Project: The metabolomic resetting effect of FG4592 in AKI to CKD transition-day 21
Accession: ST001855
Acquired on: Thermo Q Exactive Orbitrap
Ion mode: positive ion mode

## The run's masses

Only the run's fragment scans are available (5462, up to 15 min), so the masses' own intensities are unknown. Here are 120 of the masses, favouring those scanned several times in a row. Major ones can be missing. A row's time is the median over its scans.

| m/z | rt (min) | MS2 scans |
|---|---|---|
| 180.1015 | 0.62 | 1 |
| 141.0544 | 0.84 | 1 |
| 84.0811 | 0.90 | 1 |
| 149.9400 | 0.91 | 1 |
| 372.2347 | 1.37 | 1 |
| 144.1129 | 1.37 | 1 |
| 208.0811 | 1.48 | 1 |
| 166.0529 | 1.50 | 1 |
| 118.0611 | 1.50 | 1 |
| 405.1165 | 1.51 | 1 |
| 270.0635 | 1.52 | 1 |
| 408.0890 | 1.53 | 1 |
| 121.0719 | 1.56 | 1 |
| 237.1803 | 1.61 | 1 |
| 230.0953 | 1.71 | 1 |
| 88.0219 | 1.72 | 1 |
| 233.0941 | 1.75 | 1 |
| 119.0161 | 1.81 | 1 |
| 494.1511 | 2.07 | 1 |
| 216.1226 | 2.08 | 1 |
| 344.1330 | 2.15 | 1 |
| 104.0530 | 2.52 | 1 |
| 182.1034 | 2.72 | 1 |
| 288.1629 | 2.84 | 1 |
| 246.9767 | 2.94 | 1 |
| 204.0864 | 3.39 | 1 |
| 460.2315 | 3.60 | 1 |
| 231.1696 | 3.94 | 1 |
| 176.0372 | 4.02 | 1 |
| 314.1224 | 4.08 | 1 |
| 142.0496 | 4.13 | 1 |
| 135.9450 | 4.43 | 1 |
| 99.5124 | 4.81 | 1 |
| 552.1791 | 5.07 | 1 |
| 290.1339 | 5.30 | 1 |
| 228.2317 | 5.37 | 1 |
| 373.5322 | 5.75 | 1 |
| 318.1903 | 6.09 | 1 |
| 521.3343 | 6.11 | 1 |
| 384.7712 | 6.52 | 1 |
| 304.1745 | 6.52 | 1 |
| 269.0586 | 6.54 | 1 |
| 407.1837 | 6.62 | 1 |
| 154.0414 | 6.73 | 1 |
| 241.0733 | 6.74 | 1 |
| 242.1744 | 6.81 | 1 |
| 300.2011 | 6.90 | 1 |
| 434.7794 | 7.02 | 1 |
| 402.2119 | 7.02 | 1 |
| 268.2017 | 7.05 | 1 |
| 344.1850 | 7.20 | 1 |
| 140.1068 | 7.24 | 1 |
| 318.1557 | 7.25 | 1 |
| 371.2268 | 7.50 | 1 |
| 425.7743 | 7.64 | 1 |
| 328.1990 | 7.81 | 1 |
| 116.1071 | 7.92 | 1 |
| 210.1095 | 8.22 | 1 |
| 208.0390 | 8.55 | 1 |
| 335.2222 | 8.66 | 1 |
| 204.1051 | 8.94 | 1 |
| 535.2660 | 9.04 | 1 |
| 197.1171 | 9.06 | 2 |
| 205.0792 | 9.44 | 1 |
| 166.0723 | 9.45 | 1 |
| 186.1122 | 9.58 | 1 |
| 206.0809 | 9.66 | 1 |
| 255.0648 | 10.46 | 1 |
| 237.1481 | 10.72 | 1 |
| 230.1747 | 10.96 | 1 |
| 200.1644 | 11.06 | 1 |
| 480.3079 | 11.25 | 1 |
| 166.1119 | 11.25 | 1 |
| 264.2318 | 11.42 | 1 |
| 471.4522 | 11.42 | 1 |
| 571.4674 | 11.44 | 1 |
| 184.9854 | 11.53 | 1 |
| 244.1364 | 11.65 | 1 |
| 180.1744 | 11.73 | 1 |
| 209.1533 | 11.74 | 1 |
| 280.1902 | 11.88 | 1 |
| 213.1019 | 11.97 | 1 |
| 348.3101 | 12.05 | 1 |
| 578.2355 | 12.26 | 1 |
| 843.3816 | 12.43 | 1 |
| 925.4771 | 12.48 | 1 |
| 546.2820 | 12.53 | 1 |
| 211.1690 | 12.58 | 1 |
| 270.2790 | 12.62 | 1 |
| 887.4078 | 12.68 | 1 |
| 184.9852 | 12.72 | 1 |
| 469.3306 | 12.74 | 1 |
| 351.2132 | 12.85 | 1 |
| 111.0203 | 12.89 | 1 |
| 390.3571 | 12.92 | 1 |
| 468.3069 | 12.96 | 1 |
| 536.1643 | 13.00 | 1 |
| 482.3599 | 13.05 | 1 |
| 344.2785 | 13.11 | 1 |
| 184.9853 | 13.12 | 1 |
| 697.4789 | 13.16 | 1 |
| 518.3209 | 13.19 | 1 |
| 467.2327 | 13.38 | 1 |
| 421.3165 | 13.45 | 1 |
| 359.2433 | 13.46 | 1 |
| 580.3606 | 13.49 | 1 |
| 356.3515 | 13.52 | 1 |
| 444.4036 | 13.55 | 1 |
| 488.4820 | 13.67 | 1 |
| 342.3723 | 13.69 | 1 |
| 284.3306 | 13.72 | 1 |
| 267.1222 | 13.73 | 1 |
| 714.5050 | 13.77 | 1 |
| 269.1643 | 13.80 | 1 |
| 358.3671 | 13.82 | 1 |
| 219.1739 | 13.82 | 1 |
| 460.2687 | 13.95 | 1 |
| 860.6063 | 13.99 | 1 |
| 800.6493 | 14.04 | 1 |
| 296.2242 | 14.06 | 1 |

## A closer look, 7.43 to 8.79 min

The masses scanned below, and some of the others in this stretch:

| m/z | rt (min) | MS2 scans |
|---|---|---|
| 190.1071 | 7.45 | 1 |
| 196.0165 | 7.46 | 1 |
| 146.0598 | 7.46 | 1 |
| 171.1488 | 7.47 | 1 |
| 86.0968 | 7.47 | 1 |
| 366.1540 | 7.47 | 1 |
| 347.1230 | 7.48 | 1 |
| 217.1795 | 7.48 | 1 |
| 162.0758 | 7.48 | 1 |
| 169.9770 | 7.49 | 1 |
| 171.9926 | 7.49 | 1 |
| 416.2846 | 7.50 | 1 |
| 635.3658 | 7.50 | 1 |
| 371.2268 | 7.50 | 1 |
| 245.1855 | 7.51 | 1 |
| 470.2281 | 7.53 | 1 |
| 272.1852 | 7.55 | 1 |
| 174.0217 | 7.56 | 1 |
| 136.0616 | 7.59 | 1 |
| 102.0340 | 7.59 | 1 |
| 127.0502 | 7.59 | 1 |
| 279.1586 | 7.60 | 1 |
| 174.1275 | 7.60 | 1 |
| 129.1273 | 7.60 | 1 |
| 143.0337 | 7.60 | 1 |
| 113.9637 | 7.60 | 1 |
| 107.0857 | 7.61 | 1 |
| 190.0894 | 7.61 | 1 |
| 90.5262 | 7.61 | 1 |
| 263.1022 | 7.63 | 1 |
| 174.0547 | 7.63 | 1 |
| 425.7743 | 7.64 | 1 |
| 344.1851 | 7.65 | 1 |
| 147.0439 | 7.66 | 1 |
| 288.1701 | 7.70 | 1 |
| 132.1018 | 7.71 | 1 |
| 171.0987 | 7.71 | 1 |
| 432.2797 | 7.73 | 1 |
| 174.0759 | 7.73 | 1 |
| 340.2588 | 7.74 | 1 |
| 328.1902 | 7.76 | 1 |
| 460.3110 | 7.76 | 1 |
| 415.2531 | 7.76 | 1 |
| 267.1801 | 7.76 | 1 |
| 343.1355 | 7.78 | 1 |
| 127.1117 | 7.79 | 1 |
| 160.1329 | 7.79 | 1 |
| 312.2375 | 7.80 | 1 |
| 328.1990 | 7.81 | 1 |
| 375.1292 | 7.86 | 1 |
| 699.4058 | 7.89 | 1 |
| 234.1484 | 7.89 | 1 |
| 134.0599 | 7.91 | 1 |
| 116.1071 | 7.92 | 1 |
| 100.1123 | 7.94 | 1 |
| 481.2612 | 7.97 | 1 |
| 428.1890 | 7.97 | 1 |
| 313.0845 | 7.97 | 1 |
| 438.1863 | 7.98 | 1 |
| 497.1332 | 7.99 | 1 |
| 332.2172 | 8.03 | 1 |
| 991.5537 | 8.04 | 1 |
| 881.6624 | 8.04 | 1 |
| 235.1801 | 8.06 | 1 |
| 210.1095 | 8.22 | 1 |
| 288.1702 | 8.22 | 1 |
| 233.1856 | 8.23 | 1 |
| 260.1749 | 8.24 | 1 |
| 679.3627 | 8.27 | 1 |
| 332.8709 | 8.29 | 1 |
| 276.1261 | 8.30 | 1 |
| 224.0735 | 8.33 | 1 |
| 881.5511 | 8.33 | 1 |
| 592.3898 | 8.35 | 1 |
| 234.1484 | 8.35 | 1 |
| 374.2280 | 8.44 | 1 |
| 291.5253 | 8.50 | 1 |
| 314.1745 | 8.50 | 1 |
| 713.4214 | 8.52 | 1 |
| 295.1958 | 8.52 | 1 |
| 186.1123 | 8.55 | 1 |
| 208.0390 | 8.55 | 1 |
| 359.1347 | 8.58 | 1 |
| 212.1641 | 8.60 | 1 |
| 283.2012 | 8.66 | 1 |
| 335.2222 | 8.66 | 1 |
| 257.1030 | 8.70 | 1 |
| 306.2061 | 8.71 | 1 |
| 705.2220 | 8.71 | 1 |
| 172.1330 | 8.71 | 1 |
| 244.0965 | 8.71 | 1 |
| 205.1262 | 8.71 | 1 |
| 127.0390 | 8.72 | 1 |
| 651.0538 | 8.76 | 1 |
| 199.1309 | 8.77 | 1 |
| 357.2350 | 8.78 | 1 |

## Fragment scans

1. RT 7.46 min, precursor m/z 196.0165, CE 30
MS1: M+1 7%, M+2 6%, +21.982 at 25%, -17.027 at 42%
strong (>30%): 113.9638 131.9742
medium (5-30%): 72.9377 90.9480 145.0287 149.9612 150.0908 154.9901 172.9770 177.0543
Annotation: Likely inorganic or metal-containing ion. Estimated probability 0.80.

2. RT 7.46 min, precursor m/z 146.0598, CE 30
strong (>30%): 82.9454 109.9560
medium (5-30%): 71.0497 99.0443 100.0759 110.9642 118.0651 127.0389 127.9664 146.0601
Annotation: Tentative composition C9H8NO+. The call may need more than this one scan. Much of the strong signal is not assigned to this ion. The spectrum may be mixed.

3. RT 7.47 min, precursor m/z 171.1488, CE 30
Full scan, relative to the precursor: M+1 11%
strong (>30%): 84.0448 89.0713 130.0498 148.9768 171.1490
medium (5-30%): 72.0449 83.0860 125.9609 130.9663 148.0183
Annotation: Tentative composition C9H19N2O+.

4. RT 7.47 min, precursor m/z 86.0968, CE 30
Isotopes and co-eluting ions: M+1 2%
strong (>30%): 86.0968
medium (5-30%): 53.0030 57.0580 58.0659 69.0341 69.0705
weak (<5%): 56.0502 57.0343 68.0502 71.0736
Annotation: Mass differences fit NH3 to 69.0705, C2H4 to 58.0659.

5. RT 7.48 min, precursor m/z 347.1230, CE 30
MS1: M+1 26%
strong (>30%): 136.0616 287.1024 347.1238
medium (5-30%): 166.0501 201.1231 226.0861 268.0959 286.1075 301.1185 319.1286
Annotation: Tentative composition C17H19N2O6+. Estimated probability 0.57.
Peak formulas, by exact mass: 347.1238 = precursor; 319.1286 = C16H19N2O5+ loss of CO; 301.1185 = C16H17N2O4+ loss of CH2O2; 287.1024 = C15H15N2O4+ loss of C2H4O2; 286.1075 = C16H16NO4+ loss of CH3NO2; 226.0861 = C14H12NO2+; 166.0501 = C8H8NO3+; 136.0616 = C4H10NO4+

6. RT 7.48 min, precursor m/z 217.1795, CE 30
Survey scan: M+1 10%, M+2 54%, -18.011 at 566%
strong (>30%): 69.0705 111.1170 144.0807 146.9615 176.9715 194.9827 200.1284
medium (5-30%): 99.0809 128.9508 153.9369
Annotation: Ion C12H25O3+, likely [M+H]+ of C12H24O3; structure open. Much of the strong signal is not assigned to this ion.

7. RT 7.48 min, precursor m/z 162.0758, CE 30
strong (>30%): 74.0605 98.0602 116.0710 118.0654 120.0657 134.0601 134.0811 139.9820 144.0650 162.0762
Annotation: Ion C6H12NO4+, likely [M+H]+ of C6H11NO4; structure open. The spectrum may be mixed.

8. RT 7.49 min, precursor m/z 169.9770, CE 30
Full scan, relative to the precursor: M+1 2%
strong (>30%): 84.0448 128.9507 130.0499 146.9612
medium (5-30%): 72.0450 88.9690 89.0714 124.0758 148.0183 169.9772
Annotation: Probably not a sample metabolite as such: iron adduct ion, FeC4H6N2O2+. Estimated probability 0.97.

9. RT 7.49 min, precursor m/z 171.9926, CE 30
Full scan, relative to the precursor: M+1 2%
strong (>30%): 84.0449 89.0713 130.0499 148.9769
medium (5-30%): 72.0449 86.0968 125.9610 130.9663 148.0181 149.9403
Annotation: No annotation.

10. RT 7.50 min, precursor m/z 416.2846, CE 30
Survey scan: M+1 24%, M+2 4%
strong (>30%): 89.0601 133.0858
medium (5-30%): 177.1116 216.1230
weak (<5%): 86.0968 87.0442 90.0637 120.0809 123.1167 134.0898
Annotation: Ion C18H42NO9+, likely [M+NH4]+ of C18H38O9; structure open. Estimated probability 0.80.
Peak formulas, by exact mass: 216.1230 = C10H18NO4+; 177.1116 = C8H17O4+; 133.0858 = C6H13O3+; 89.0601 = C4H9O2+
Chance of each structure for C18H38O9 [M+NH4]+: 3,6,9,12,15,18,21,24-octaoxahexacosan-1-ol, CCOCCOCCOCCOCCOCCOCCOCCOCCO, p=0.41; something else, p=0.59

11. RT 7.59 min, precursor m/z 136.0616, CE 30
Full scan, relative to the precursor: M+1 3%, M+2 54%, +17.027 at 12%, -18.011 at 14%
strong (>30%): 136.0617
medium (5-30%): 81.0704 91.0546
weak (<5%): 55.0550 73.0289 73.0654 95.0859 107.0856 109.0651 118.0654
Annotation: Tentative composition C5H6N5+.

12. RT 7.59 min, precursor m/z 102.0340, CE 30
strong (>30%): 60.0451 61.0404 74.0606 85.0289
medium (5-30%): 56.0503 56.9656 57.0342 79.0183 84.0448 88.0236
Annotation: No confident match or formula. The spectrum may be mixed.

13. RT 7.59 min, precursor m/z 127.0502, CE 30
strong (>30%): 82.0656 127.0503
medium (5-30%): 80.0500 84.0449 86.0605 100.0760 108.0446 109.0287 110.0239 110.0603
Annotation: Ion C5H7N2O2+, likely [M+H]+ of C5H6N2O2; structure open. The spectrum may be mixed.

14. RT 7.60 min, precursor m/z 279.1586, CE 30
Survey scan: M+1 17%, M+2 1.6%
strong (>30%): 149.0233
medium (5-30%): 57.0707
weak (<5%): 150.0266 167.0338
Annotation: [M+H]+ of C16H22O4; a weak lead is Dibutyl phthalate, CCCCOC(=O)c1ccccc1C(=O)OCCCC or something close to it. Estimated probability 0.55. Class: Benzene and substituted derivatives.
Peak formulas, by exact mass: 149.0233 = C8H5O3+; 57.0707 = C4H9+

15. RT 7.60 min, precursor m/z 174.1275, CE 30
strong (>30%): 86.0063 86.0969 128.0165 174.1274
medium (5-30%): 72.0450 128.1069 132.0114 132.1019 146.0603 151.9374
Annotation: Tentative composition C12H16N+. The call may need more than this one scan. The spectrum may be mixed.

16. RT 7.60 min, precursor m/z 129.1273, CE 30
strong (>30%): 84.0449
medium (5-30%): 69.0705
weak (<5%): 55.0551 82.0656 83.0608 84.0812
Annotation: Tentative composition C8H17O+. Another ion of the same compound would help confirm this. Much of the strong signal is not assigned to this ion. The spectrum may be mixed.

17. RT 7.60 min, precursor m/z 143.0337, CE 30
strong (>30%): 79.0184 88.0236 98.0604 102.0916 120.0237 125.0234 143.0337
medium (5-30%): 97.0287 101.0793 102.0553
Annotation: Mass differences fit H2O to 125.0234, CH2O2 + H2O to 79.0184. Low-mass fragments fit 125.0234 C6H5O3+, 97.0287 C5H5O2+, 79.0184 C5H3O+. The spectrum may be mixed.

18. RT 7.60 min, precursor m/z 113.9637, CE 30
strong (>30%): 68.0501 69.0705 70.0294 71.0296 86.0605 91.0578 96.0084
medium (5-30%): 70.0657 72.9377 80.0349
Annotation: No confident match or formula. The spectrum may be mixed.

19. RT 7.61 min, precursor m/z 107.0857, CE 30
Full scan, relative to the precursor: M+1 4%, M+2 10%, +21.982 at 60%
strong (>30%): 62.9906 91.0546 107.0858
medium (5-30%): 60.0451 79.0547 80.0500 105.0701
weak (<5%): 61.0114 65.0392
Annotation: The ion is C8H11+.

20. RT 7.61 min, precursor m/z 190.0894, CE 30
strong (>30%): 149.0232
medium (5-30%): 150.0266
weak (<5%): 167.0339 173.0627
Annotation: Tentative composition C8H16NO2S+. The call may need more than this one scan. Much of the strong signal is not assigned to this ion. The spectrum may be mixed.

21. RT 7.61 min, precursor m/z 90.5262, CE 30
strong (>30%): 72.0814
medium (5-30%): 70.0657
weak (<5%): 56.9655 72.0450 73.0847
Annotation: No confident match or formula. The spectrum may be mixed.

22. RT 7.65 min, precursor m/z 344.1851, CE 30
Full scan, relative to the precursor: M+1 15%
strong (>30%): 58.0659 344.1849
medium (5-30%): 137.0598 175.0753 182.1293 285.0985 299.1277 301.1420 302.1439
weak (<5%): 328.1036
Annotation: Likely Tembetarine, COc1ccc(CC2c3cc(O)c(OC)cc3CC[N+]2(C)C)cc1O or a close isomer (C20H26NO4, [M]+). Estimated probability 0.84. Class: Isoquinolines and derivatives.
Peak formulas, by exact mass: 344.1849 = precursor; 299.1277 = C18H19O4+ loss of C2H7N; 175.0753 = C11H11O2+; 137.0598 = C8H9O2+; 58.0659 = C3H8N+
Chance of each structure for C20H26NO4 [M]+: Tembetarine, COc1ccc(CC2c3cc(O)c(OC)cc3CC[N+]2(C)C)cc1O, p=0.08; COc1cc(CC2c3cc(O)c(OC)cc3CC[N+]2(C)C)ccc1O, p=0.08; COc1ccc(CC2c3cc(OC)c(O)cc3CC[N+]2(C)C)cc1O, p=0.03; something else, p=0.81

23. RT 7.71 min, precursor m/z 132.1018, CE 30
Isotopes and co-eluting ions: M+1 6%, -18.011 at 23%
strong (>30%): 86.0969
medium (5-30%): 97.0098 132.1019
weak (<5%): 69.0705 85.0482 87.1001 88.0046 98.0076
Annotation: [M+H]+ of C6H13NO2; a weak lead is Leucine, CC(C)CC(N)C(=O)O or something close to it. Estimated probability 0.62.
Peak formulas, by exact mass: 132.1019 = precursor; 86.0969 = C5H12N+ loss of CH2O2

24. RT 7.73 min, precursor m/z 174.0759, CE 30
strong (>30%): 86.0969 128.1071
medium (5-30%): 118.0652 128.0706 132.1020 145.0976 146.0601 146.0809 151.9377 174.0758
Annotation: The ion is C7H12NO4+. The spectrum may be mixed.

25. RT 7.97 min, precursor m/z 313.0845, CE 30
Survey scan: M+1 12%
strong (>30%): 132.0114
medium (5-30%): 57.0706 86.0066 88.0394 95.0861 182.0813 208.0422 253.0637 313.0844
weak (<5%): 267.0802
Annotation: Mass differences fit C2H4O2 to 253.0637. Formula candidates: C13H17N2O5S+ 0.67. Top candidate: [M+H]+ of C13H16N2O5S. If C13H17N2O5S+: assigned ions: 267.0802 C12H15N2O3S+, 253.0637 C11H13N2O3S+, 208.0422 C10H10NO2S+, 182.0813 C9H12NO3+, 132.0114 C4H6NO2S+, 95.0861 C7H11+, 88.0394 C3H6NO2+, 86.0066 C3H4NS+, 57.0706 C4H9+.

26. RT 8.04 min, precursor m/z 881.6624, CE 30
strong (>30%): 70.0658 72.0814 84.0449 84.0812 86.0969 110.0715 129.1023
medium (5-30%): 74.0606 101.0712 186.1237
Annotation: Low-mass fragments fit 129.1023 C6H13N2O+, 110.0715 C5H8N3+, 101.0712 C4H9N2O+, 86.0969 C5H12N+, 84.0812 C5H10N+, 84.0449 C4H6NO+, 74.0606 C3H8NO+, 72.0814 C4H10N+. The spectrum may be mixed.

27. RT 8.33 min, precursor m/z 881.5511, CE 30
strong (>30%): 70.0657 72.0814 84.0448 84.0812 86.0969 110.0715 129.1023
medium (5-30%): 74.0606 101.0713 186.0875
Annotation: Low-mass fragments fit 129.1023 C6H13N2O+, 110.0715 C5H8N3+, 101.0713 C4H9N2O+, 86.0969 C5H12N+, 84.0812 C5H10N+, 84.0448 C4H6NO+, 74.0606 C3H8NO+, 72.0814 C4H10N+, 70.0657 C4H8N+. The spectrum may be mixed.

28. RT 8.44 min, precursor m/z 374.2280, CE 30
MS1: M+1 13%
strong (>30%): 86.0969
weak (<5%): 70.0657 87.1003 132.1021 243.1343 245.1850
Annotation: [M+H]+ of C17H31N3O6; a weak lead is CC(C)CC(NC(=O)C(CC(C)C)NC(=O)CCC(N)C(=O)O)C(=O)O or something close to it. Estimated probability 0.51. Class: Carboxylic acids and derivatives.
Peak formulas, by exact mass: 86.0969 = C5H12N+
Chance of each structure for C17H31N3O6 [M+H]+: CC(C)CC(NC(=O)C(CC(C)C)NC(=O)CCC(N)C(=O)O)C(=O)O, p=0.41; CCCCC(NC(=O)C(CC(C)C)NC(=O)CCC(N)C(=O)O)C(=O)O, p=0.04; something else, p=0.55

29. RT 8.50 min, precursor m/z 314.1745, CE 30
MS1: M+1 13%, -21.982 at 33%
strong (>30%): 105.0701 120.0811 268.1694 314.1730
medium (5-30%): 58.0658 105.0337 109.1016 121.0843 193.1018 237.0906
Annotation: Mass differences fit CH2O2 to 268.1694. Low-mass fragments fit 120.0811 C8H10N+, 109.1016 C8H13+, 105.0701 C8H9+.

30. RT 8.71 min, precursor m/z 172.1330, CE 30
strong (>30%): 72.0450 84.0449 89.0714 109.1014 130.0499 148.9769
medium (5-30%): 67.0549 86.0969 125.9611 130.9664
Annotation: Ion C9H18NO2+, likely [M+H]+ of C9H17NO2; structure open. Much of the strong signal is not assigned to this ion. The spectrum may be mixed.

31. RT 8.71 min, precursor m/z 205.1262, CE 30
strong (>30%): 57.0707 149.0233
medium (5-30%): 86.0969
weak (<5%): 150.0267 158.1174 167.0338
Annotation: The ion is C9H18NO4+. What was isolated is the M+1 isotope of that ion. The spectrum may be mixed.

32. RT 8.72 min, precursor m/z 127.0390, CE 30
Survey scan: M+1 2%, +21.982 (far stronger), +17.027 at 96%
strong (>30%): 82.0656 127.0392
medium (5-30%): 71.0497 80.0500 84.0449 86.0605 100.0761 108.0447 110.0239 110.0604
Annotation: Low-mass fragments fit 71.0497 C4H7O+.

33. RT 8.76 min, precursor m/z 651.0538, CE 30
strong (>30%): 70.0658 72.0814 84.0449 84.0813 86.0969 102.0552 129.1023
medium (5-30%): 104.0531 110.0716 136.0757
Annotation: Low-mass fragments fit 136.0757 C8H10NO+, 129.1023 C6H13N2O+, 110.0716 C5H8N3+, 102.0552 C4H8NO2+, 86.0969 C5H12N+, 84.0813 C5H10N+, 84.0449 C4H6NO+. The spectrum may be mixed.

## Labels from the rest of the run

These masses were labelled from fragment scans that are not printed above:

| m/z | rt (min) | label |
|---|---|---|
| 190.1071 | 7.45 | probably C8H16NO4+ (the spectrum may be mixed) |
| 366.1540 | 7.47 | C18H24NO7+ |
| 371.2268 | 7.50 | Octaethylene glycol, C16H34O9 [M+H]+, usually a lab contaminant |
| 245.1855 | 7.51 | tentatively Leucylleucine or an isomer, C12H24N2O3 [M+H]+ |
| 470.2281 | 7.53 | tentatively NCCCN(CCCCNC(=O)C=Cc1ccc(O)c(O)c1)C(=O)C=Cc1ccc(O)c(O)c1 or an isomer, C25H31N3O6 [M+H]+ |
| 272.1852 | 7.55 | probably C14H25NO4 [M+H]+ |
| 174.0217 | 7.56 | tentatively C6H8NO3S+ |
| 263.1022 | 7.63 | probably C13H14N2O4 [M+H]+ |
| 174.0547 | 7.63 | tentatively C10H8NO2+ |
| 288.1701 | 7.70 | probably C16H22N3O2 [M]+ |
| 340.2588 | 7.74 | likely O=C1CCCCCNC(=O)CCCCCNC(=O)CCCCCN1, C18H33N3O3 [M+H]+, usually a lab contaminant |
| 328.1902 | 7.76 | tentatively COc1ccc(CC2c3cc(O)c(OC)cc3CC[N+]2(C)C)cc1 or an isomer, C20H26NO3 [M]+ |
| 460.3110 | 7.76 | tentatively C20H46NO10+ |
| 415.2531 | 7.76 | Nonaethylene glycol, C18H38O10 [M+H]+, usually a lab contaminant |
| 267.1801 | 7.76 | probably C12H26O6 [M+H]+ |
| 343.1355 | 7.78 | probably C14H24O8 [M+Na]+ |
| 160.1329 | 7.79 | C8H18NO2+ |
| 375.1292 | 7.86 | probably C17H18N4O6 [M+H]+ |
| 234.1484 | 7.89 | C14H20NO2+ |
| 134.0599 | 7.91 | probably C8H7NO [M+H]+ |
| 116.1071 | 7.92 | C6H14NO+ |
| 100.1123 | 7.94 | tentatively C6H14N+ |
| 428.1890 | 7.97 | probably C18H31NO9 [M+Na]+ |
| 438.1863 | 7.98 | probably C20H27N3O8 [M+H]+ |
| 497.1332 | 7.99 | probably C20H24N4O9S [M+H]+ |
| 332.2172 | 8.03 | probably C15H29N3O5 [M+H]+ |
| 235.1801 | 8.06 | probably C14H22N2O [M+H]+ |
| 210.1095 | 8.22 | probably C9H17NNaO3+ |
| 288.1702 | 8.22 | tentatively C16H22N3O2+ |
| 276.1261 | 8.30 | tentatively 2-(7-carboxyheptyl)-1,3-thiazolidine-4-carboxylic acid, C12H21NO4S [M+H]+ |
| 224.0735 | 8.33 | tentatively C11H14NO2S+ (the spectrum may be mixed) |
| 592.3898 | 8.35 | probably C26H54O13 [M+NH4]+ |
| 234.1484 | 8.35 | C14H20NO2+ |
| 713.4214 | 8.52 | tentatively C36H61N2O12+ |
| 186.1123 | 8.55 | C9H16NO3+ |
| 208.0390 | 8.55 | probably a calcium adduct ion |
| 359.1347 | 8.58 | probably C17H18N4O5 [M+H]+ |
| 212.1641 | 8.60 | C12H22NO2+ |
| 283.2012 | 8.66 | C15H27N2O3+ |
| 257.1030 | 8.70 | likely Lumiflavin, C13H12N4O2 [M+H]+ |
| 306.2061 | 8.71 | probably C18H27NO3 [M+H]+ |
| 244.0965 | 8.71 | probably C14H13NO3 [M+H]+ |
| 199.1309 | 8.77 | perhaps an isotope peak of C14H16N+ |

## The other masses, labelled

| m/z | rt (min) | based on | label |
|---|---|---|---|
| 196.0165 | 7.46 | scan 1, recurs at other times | probably an inorganic or metal-containing ion (perhaps background, or a peak's tail) |
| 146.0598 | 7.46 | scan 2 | tentatively C9H8NO+ (the spectrum may be mixed) |
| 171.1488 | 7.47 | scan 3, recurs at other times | tentatively C9H19N2O+ (perhaps background, or a peak's tail) |
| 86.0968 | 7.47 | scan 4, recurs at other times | not assigned (perhaps background, or a peak's tail) |
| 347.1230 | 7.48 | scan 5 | tentatively C17H19N2O6+ |
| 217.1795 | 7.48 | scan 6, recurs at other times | probably C12H24O3 [M+H]+ (the spectrum may be mixed) (perhaps background, or a peak's tail) |
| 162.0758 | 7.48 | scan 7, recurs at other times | probably C6H11NO4 [M+H]+ (the spectrum may be mixed) (perhaps background, or a peak's tail) |
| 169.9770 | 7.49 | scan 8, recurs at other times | probably an iron adduct ion (perhaps background, or a peak's tail) |
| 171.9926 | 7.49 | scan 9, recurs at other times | not assigned (perhaps background, or a peak's tail) |
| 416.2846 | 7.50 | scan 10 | probably C18H38O9 [M+NH4]+ |
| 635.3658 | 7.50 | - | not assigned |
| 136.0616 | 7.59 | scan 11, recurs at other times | tentatively C5H6N5+ (perhaps background, or a peak's tail) |
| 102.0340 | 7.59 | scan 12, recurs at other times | not assigned (perhaps background, or a peak's tail) |
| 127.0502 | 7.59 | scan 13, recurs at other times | probably C5H6N2O2 [M+H]+ (the spectrum may be mixed) (perhaps background, or a peak's tail) |
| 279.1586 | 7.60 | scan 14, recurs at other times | tentatively Dibutyl phthalate or an isomer, C16H22O4 [M+H]+, usually a lab contaminant (perhaps background, or a peak's tail) |
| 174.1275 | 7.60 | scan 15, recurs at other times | tentatively C12H16N+ (the spectrum may be mixed) (perhaps background, or a peak's tail) |
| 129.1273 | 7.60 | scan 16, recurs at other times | tentatively C8H17O+ (the spectrum may be mixed) (perhaps background, or a peak's tail) |
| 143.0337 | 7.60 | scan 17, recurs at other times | not assigned (perhaps background, or a peak's tail) |
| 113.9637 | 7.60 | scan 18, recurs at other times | not assigned (perhaps background, or a peak's tail) |
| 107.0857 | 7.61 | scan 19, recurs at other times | probably C8H11+ (perhaps background, or a peak's tail) |
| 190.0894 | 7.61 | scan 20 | tentatively C8H16NO2S+ (the spectrum may be mixed) |
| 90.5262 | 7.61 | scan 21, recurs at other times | not assigned (perhaps background, or a peak's tail) |
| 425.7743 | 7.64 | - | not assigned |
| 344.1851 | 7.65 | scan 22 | likely Tembetarine or an isomer, C20H26NO4 [M]+ |
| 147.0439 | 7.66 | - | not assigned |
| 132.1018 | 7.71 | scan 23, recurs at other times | tentatively Leucine or an isomer, C6H13NO2 [M+H]+ (perhaps background, or a peak's tail) |
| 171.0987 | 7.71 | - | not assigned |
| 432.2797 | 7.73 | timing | probably [M+NH4]+ of the molecule that gives 415.2531 (Nonaethylene glycol), usually a lab contaminant |
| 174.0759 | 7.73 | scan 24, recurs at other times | probably C7H12NO4+ (the spectrum may be mixed) (perhaps background, or a peak's tail) |
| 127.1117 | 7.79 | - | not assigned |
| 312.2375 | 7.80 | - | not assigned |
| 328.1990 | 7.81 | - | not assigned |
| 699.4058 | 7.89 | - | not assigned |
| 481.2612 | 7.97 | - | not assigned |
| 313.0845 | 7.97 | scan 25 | not assigned |
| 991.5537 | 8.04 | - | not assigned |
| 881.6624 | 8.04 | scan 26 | not assigned |
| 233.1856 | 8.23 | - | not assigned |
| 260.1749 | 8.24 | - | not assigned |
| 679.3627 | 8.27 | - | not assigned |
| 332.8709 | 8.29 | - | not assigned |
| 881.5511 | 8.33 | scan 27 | not assigned |
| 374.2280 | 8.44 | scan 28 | tentatively CC(C)CC(NC(=O)C(CC(C)C)NC(=O)CCC(N)C(=O)O)C(=O)O or an isomer, C17H31N3O6 [M+H]+ |
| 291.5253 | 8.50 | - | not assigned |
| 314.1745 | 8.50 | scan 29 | not assigned |
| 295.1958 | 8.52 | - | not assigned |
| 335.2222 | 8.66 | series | probably a PEG-type polymer or detergent, in a series with steps of C2H4O |
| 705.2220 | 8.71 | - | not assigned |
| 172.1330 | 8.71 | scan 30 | probably C9H17NO2 [M+H]+ (the spectrum may be mixed) |
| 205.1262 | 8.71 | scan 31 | perhaps an isotope peak of C9H18NO4+ |
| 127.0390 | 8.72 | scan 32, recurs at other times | not assigned (perhaps background, or a peak's tail) |
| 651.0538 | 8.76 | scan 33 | not assigned |
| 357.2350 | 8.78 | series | probably a PEG-type polymer or detergent, in a series with steps of C2H4O |

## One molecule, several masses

- At 7.76 min, 2 masses probably come from one molecule, Nonaethylene glycol (C18H38O10), usually a lab contaminant: 415.2531 [M+H]+ and 432.2797 [M+NH4]+.